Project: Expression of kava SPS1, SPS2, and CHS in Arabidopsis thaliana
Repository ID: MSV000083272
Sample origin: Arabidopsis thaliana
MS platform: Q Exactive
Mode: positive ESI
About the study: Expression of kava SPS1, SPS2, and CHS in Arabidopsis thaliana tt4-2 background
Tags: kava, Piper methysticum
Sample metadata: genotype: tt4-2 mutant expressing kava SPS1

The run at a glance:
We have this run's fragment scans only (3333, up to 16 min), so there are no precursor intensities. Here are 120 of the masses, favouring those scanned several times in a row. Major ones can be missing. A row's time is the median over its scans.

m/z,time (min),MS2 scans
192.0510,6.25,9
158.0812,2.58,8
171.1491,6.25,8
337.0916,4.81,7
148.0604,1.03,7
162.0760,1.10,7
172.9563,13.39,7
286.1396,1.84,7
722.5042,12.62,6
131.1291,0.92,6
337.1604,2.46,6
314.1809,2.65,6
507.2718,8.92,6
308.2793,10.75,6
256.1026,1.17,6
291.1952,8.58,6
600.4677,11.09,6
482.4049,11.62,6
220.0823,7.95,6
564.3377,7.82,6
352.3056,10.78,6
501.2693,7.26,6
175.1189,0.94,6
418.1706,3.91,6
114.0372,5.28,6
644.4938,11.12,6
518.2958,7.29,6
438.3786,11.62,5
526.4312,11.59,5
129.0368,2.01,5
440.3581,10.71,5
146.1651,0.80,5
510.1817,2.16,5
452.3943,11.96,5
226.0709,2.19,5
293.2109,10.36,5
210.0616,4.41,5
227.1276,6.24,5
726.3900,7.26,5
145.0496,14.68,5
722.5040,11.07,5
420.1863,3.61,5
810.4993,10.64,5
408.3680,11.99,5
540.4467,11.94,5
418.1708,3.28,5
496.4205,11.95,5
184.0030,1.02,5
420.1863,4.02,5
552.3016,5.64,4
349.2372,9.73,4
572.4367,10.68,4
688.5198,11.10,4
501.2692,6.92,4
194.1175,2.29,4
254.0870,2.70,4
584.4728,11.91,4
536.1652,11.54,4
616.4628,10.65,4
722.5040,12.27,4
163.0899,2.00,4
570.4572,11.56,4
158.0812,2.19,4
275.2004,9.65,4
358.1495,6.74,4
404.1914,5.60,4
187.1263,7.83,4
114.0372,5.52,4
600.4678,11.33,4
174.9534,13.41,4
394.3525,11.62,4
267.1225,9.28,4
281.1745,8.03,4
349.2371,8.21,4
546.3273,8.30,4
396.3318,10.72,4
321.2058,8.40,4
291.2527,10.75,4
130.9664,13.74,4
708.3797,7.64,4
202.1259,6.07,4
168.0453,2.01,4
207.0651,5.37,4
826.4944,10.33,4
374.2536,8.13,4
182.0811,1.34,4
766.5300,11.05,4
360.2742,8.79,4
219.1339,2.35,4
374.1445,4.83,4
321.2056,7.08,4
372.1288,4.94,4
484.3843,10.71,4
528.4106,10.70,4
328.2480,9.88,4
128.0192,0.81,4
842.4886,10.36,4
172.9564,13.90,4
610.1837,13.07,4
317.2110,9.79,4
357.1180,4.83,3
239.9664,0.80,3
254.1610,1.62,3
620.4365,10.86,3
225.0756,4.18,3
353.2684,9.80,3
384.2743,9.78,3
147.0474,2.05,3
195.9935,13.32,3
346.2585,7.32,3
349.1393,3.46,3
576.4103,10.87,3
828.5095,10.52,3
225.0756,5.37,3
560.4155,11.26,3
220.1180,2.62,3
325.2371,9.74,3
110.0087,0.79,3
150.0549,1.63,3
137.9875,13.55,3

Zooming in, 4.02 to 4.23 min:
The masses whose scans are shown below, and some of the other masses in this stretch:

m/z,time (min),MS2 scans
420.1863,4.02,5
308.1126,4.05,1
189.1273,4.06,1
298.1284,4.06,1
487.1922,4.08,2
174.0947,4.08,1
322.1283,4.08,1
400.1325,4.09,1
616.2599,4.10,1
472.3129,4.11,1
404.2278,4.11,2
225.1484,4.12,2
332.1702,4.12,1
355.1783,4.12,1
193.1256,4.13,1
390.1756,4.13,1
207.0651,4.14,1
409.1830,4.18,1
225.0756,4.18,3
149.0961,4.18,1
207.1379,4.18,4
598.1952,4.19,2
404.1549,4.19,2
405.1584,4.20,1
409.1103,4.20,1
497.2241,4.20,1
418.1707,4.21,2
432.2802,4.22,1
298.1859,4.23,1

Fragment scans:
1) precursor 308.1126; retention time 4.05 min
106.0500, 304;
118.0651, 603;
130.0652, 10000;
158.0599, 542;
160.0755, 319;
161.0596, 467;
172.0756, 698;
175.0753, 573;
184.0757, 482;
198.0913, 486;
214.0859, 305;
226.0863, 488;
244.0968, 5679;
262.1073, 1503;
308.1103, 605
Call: Composition C15H18NO6+; not identified further.
Peak formulas, by exact mass:
- m/z 308.1103 C15H18NO6+ precursor
- m/z 262.1073 C14H16NO4+ loss of CH2O2
- m/z 244.0968 C14H14NO3+ loss of CH2O2 + H2O
- m/z 226.0863 C14H12NO2+
- m/z 198.0913 C13H12NO+ loss of C2H6O5
- m/z 184.0757 C12H10NO+ loss of C3H8O5
- m/z 175.0753 C11H11O2+ loss of C4H7NO4
- m/z 172.0756 C11H10NO+ loss of C4H8O5
- m/z 161.0596 C10H9O2+ loss of C5H9NO4
- m/z 158.0599 C10H8NO+ loss of C5H10O5
- m/z 130.0652 C9H8N+ loss of C6H10O6
- m/z 118.0651 C8H8N+ loss of C7H10O6

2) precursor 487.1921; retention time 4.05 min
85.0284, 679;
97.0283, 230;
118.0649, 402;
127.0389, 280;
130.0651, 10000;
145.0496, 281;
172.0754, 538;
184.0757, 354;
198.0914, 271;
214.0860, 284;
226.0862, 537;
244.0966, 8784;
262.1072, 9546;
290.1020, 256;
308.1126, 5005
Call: Composition C21H31N2O11+; not identified further.
Peak formulas, by exact mass:
- m/z 308.1126 C15H18NO6+ loss of C6H13NO5
- m/z 262.1072 C14H16NO4+
- m/z 244.0966 C14H14NO3+
- m/z 226.0862 C14H12NO2+
- m/z 172.0754 C11H10NO+
- m/z 130.0651 C9H8N+
- m/z 118.0649 C8H8N+
- m/z 85.0284 C4H5O2+

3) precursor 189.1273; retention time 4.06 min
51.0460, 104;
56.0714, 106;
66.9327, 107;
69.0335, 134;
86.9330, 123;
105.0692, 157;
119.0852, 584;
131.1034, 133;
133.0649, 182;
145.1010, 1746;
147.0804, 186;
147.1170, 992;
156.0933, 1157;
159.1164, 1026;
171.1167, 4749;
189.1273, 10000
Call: Composition C13H17O+; not identified further.
Peak formulas, by exact mass:
- m/z 189.1273 C13H17O+ precursor
- m/z 171.1167 C13H15+ loss of H2O
- m/z 159.1164 C12H15+ loss of CH2O
- m/z 156.0933 C12H12+•
- m/z 147.1170 C11H15+ loss of C2H2O
- m/z 145.1010 C11H13+ loss of C2H4O
- m/z 119.0852 C9H11+ loss of C4H6O

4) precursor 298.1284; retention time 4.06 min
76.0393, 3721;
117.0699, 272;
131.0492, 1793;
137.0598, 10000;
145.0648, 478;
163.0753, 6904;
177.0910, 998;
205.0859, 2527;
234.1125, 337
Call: Likely formula C14H19NO6 ([M+H]+, ion C14H20NO6+).
Possible structures for C14H19NO6 [M+H]+ (probability):
- COc1cc(CCC(O)CC(=O)NCC(=O)O)ccc1O (in silico) 0.20
- none of these 0.80
Peak formulas, by exact mass:
- m/z 205.0859 C12H13O3+ loss of C2H7NO3
- m/z 177.0910 C11H13O2+ loss of C3H7NO4
- m/z 163.0753 C10H11O2+ loss of C4H9NO4
- m/z 145.0648 C10H9O+ loss of C4H11NO5
- m/z 137.0598 C8H9O2+ loss of C6H11NO4
- m/z 131.0492 C9H7O+ loss of C5H13NO5
- m/z 76.0393 C2H6NO2+

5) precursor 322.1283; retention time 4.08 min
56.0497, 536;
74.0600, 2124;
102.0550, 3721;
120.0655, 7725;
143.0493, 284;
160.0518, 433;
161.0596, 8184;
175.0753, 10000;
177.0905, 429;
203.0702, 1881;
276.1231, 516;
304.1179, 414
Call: Likely formula C16H19NO6 ([M+H]+, ion C16H20NO6+).
Peak formulas, by exact mass:
- m/z 304.1179 C16H18NO5+ loss of H2O
- m/z 276.1231 C15H18NO4+ loss of CH2O2
- m/z 203.0702 C12H11O3+ loss of C4H9NO3
- m/z 177.0905 C11H13O2+ loss of C5H7NO4
- m/z 175.0753 C11H11O2+ loss of C5H9NO4
- m/z 161.0596 C10H9O2+ loss of C6H11NO4
- m/z 120.0655 C4H10NO3+
- m/z 102.0550 C4H8NO2+
- m/z 74.0600 C3H8NO+
- m/z 56.0497 C3H6N+

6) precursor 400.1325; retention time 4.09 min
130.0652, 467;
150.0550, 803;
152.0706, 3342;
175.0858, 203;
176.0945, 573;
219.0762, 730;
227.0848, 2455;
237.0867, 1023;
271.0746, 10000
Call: Level 4: C20H21N3O4S | [M+H]+.
Peak formulas, by exact mass:
- m/z 237.0867 C11H13N2O4+ loss of C9H9NS
- m/z 219.0762 C11H11N2O3+ loss of C9H11NOS
- m/z 152.0706 C8H10NO2+
- m/z 150.0550 C8H8NO2+
- m/z 130.0652 C9H8N+

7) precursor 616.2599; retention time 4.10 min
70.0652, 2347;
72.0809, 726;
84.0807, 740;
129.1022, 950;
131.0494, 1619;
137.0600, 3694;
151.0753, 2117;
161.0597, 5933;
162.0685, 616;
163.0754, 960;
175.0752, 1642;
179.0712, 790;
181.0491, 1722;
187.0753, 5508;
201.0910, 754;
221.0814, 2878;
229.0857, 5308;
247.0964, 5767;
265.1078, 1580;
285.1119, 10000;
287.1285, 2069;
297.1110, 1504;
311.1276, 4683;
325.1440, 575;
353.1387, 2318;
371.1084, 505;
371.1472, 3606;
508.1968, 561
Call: Best ion formula, uncertain: C28H42NO14+.
Peak formulas, by exact mass:
- m/z 325.1440 C20H21O4+
- m/z 311.1276 C19H19O4+
- m/z 287.1285 C17H19O4+
- m/z 285.1119 C17H17O4+
- m/z 265.1078 C14H17O5+
- m/z 247.0964 C14H15O4+
- m/z 229.0857 C14H13O3+
- m/z 221.0814 C12H13O4+
- m/z 201.0910 C13H13O2+
- m/z 187.0753 C12H11O2+
- m/z 181.0491 C9H9O4+
- m/z 179.0712 C10H11O3+
- m/z 175.0752 C11H11O2+
- m/z 163.0754 C10H11O2+
- m/z 161.0597 C10H9O2+
- m/z 151.0753 C9H11O2+
- m/z 137.0600 C8H9O2+
- m/z 131.0494 C9H7O+

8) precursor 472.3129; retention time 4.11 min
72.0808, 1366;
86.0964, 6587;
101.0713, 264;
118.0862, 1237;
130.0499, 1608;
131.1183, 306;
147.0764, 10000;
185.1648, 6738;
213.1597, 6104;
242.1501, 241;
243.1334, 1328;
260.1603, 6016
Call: Likely formula C22H41N5O6 ([M+H]+, ion C22H42N5O6+).
Peak formulas, by exact mass:
- m/z 260.1603 C11H22N3O4+
- m/z 243.1334 C11H19N2O4+
- m/z 213.1597 C11H21N2O2+
- m/z 185.1648 C10H21N2O+
- m/z 147.0764 C5H11N2O3+
- m/z 130.0499 C5H8NO3+
- m/z 118.0862 C5H12NO2+
- m/z 86.0964 C5H12N+
- m/z 72.0808 C4H10N+

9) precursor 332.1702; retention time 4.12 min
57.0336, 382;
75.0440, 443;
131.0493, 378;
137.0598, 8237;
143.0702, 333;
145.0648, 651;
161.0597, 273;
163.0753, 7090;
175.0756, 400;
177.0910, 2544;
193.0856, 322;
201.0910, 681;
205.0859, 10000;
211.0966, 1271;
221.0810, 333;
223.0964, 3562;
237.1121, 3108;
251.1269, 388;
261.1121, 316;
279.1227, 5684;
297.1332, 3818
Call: Likely formula C15H22O7 ([M+NH4]+, ion C15H26NO7+).
Peak formulas, by exact mass:
- m/z 297.1332 C15H21O6+ loss of H2O + NH3
- m/z 279.1227 C15H19O5+ loss of 2 H2O + NH3
- m/z 237.1121 C13H17O4+
- m/z 223.0964 C12H15O4+
- m/z 211.0966 C11H15O4+ loss of C4H11NO3
- m/z 205.0859 C12H13O3+
- m/z 201.0910 C13H13O2+
- m/z 177.0910 C11H13O2+
- m/z 175.0756 C11H11O2+
- m/z 163.0753 C10H11O2+
- m/z 145.0648 C10H9O+
- m/z 137.0598 C8H9O2+ loss of C7H17NO5
- m/z 75.0440 C3H7O2+

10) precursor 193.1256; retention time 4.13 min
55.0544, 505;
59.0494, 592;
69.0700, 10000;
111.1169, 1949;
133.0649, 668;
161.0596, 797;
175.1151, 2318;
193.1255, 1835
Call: Likely formula C9H20O2S ([M+H]+, ion C9H21O2S+).
Possible structures for C9H20O2S [M+H]+ (probability):
- C[S+]([O-])CCCCCCCCO (in silico) 0.09
- CCCCCC(O)CC[S+](C)[O-] (in silico) 0.04
- none of these 0.87
Peak formulas, by exact mass:
- m/z 193.1255 C9H21O2S+ precursor
- m/z 175.1151 C9H19OS+ loss of H2O
- m/z 111.1169 C8H15+
- m/z 69.0700 C5H9+
- m/z 59.0494 C3H7O+ loss of C6H14OS
- m/z 55.0544 C4H7+

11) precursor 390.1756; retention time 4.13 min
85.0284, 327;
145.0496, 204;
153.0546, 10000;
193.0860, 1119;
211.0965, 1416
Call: Likely formula C17H24O9 ([M+NH4]+, ion C17H28NO9+). Class: Organooxygen compounds.
Peak formulas, by exact mass:
- m/z 211.0965 C11H15O4+ loss of C6H13NO5
- m/z 193.0860 C11H13O3+ loss of C6H15NO6
- m/z 153.0546 C8H9O3+

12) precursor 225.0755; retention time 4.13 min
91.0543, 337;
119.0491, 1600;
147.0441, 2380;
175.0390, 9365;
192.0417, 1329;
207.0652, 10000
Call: [M+H]+ of Sinapic acid (C11H12O5); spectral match. COc1cc(C=CC(=O)O)cc(OC)c1O Isomers are not excluded.
Peak formulas, by exact mass:
- m/z 207.0652 C11H11O4+ loss of H2O
- m/z 192.0417 C10H8O4+•
- m/z 175.0390 C10H7O3+
- m/z 147.0441 C9H7O2+ coumaroyl acylium
- m/z 119.0491 C8H7O+ loss of C3H6O4
- m/z 91.0543 C7H7+ benzyl/tropylium

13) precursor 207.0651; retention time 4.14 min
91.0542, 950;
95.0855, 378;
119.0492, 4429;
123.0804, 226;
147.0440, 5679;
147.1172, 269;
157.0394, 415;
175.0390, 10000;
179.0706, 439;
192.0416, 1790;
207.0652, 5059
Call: Comes out with scan 12, and together they fit one molecule, C11H12O5, as [M+H]+ there and [M+H-H2O]+ here. That would make the ion C11H11O4+.
Peak formulas, by exact mass:
- m/z 207.0652 C11H11O4+ precursor
- m/z 192.0416 C10H8O4+•
- m/z 179.0706 C10H11O3+ loss of CO
- m/z 175.0390 C10H7O3+ loss of CH4O
- m/z 147.0440 C9H7O2+ loss of C2H4O2
- m/z 119.0492 C8H7O+ loss of C3H4O3
- m/z 91.0542 C7H7+ loss of C4H4O4

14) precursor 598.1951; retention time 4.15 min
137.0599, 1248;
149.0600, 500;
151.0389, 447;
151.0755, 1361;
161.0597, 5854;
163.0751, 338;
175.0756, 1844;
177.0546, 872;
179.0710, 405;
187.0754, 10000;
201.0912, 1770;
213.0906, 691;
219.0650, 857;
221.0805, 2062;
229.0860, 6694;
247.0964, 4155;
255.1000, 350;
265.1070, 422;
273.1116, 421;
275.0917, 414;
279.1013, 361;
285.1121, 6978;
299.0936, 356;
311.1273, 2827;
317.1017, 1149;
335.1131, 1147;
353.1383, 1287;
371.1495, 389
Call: Formula candidates: C27H36NO12S+, score 0.21. Low-mass fragments fit 151.0755 C9H11O2+, 137.0599 C8H9O2+.

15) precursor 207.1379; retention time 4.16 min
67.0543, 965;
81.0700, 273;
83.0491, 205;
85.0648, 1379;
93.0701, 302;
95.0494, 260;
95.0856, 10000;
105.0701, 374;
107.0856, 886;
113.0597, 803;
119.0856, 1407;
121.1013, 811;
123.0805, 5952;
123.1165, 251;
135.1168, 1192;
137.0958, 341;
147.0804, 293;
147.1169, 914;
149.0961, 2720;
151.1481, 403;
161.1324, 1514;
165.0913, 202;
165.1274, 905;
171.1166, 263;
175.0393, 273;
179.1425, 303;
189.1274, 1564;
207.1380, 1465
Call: Composition C13H19O2+; not identified further.
Peak formulas, by exact mass:
- m/z 207.1380 C13H19O2+ precursor
- m/z 189.1274 C13H17O+ loss of H2O
- m/z 165.1274 C11H17O+ loss of C2H2O
- m/z 161.1324 C12H17+ loss of CH2O2
- m/z 151.1481 C11H19+ loss of C2O2
- m/z 149.0961 C10H13O+ loss of C3H6O
- m/z 147.1169 C11H15+ loss of C2H4O2
- m/z 135.1168 C10H15+ loss of C3H4O2
- m/z 123.0805 C8H11O+ loss of C5H8O
- m/z 121.1013 C9H13+ loss of C4H6O2
- m/z 119.0856 C9H11+ loss of C4H8O2
- m/z 113.0597 C6H9O2+ loss of C7H10
- m/z 107.0856 C8H11+ loss of C5H8O2
- m/z 95.0856 C7H11+ loss of C6H8O2
- m/z 85.0648 C5H9O+ loss of C8H10O
- m/z 67.0543 C5H7+ loss of C8H12O2

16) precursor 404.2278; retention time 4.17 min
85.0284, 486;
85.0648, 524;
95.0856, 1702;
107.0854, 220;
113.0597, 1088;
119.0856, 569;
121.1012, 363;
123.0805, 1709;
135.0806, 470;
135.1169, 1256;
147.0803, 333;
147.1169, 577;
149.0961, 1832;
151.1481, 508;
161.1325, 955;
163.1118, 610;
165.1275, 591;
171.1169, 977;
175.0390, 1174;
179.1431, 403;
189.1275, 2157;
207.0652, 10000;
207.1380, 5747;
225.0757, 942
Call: Likely formula C19H30O8 ([M+NH4]+, ion C19H34NO8+).
Peak formulas, by exact mass:
- m/z 207.1380 C13H19O2+ loss of C6H15NO6
- m/z 207.0652 C11H11O4+
- m/z 189.1275 C13H17O+
- m/z 179.1431 C12H19O+
- m/z 175.0390 C10H7O3+
- m/z 171.1169 C13H15+
- m/z 165.1275 C11H17O+
- m/z 163.1118 C11H15O+
- m/z 161.1325 C12H17+
- m/z 151.1481 C11H19+
- m/z 149.0961 C10H13O+
- m/z 147.1169 C11H15+
- m/z 135.1169 C10H15+
- m/z 135.0806 C9H11O+
- m/z 123.0805 C8H11O+
- m/z 119.0856 C9H11+
- m/z 113.0597 C6H9O2+
- m/z 95.0856 C7H11+
- m/z 85.0648 C5H9O+
- m/z 85.0284 C4H5O2+

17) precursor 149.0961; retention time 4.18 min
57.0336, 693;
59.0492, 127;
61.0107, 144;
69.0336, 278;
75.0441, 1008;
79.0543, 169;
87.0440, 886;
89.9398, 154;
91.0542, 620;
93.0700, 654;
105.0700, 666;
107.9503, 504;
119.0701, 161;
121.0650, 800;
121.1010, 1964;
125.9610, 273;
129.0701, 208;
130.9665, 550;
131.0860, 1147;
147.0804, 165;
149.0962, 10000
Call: Composition C10H13O+; not identified further.
Peak formulas, by exact mass:
- m/z 149.0962 C10H13O+ precursor
- m/z 131.0860 C10H11+ loss of H2O
- m/z 121.1010 C9H13+ loss of CO
- m/z 121.0650 C8H9O+ loss of C2H4
- m/z 105.0700 C8H9+ loss of C2H4O
- m/z 93.0700 C7H9+ loss of C3H4O
- m/z 91.0542 C7H7+ loss of C3H6O
- m/z 79.0543 C6H7+ loss of C4H6O
- m/z 69.0336 C4H5O+ loss of C6H8
- m/z 59.0492 C3H7O+ loss of C7H6
- m/z 57.0336 C3H5O+ loss of C7H8

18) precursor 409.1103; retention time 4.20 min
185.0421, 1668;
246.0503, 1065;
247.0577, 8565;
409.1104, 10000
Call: Likely formula C17H22O10 ([M+Na]+, ion C17H22NaO10+). Class: Organooxygen compounds.
Possible structures for C17H22O10 [M+Na]+ (probability):
- Sinapic acid O-glucoside, COc1cc(C=CC(=O)O)cc(OC)c1OC1OC(CO)C(O)C(O)C1O 0.48
- Sinapoylhexoside, COc1cc(C=CC(=O)OC2OC(CO)C(O)C(O)C2O)cc(OC)c1O 0.03
- none of these 0.49
Peak formulas, by exact mass:
- m/z 409.1104 C17H22NaO10+ precursor
- m/z 247.0577 C11H12NaO5+ loss of C6H10O5
- m/z 246.0503 C11H11NaO5+•
- m/z 185.0421 C6H10NaO5+

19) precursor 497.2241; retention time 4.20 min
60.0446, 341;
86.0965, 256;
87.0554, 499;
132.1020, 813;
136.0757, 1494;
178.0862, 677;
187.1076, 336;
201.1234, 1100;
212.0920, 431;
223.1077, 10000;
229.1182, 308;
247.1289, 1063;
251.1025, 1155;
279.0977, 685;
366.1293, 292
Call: Likely formula C22H32N4O9 ([M+H]+, ion C22H33N4O9+).
Peak formulas, by exact mass:
- m/z 279.0977 C13H15N2O5+
- m/z 251.1025 C12H15N2O4+
- m/z 247.1289 C10H19N2O5+
- m/z 223.1077 C11H15N2O3+
- m/z 212.0920 C10H14NO4+
- m/z 201.1234 C9H17N2O3+
- m/z 178.0862 C10H12NO2+
- m/z 136.0757 C8H10NO+
- m/z 132.1020 C6H14NO2+
- m/z 87.0554 C3H7N2O+

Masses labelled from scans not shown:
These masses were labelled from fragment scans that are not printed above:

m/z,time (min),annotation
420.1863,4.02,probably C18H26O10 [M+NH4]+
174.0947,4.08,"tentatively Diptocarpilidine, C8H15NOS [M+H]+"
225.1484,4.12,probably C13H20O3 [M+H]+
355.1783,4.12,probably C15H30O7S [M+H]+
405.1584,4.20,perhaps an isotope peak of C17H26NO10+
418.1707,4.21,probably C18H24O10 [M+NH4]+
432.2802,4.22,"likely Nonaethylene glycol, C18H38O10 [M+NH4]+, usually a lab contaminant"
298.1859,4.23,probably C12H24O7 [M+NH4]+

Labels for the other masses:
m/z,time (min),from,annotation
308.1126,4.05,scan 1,C15H18NO6+
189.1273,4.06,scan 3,C13H17O+
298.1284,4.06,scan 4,probably C14H19NO6 [M+H]+
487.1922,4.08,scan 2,C21H31N2O11+
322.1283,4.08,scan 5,probably C16H19NO6 [M+H]+
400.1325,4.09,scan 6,probably C20H21N3O4S [M+H]+
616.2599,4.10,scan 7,tentatively C28H42NO14+
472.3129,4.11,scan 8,probably C22H41N5O6 [M+H]+
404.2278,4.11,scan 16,probably C19H30O8 [M+NH4]+
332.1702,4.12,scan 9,probably C15H22O7 [M+NH4]+
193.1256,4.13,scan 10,probably C9H20O2S [M+H]+
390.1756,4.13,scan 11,probably C17H24O9 [M+NH4]+
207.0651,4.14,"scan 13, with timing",probably [M+H-H2O]+ of the molecule that gives 225.0756 (putatively Sinapic acid)
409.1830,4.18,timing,probably [M+Na]+ of the molecule that gives 404.2278 (C19H30O8)
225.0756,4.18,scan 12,"putatively Sinapic acid, C11H12O5 [M+H]+"
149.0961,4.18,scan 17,C10H13O+
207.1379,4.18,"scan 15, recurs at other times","C13H19O2+ (perhaps background, or a peak's tail)"
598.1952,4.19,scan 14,no label
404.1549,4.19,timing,probably [M+NH4]+ of the molecule that gives 409.1103 (C17H22O10)
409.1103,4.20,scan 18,probably C17H22O10 [M+Na]+
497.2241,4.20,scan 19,probably C22H32N4O9 [M+H]+

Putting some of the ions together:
- At 4.11 min, 2 masses probably come from one molecule, C19H30O8: 404.2278 [M+NH4]+ and 409.1830 [M+Na]+.
- At 4.18 min, 2 masses probably come from one molecule, putatively Sinapic acid (C11H12O5): 225.0756 [M+H]+ and 207.0651 [M+H-H2O]+.
- At 4.20 min, 2 masses probably come from one molecule, C17H22O10: 409.1103 [M+Na]+ and 404.1549 [M+NH4]+.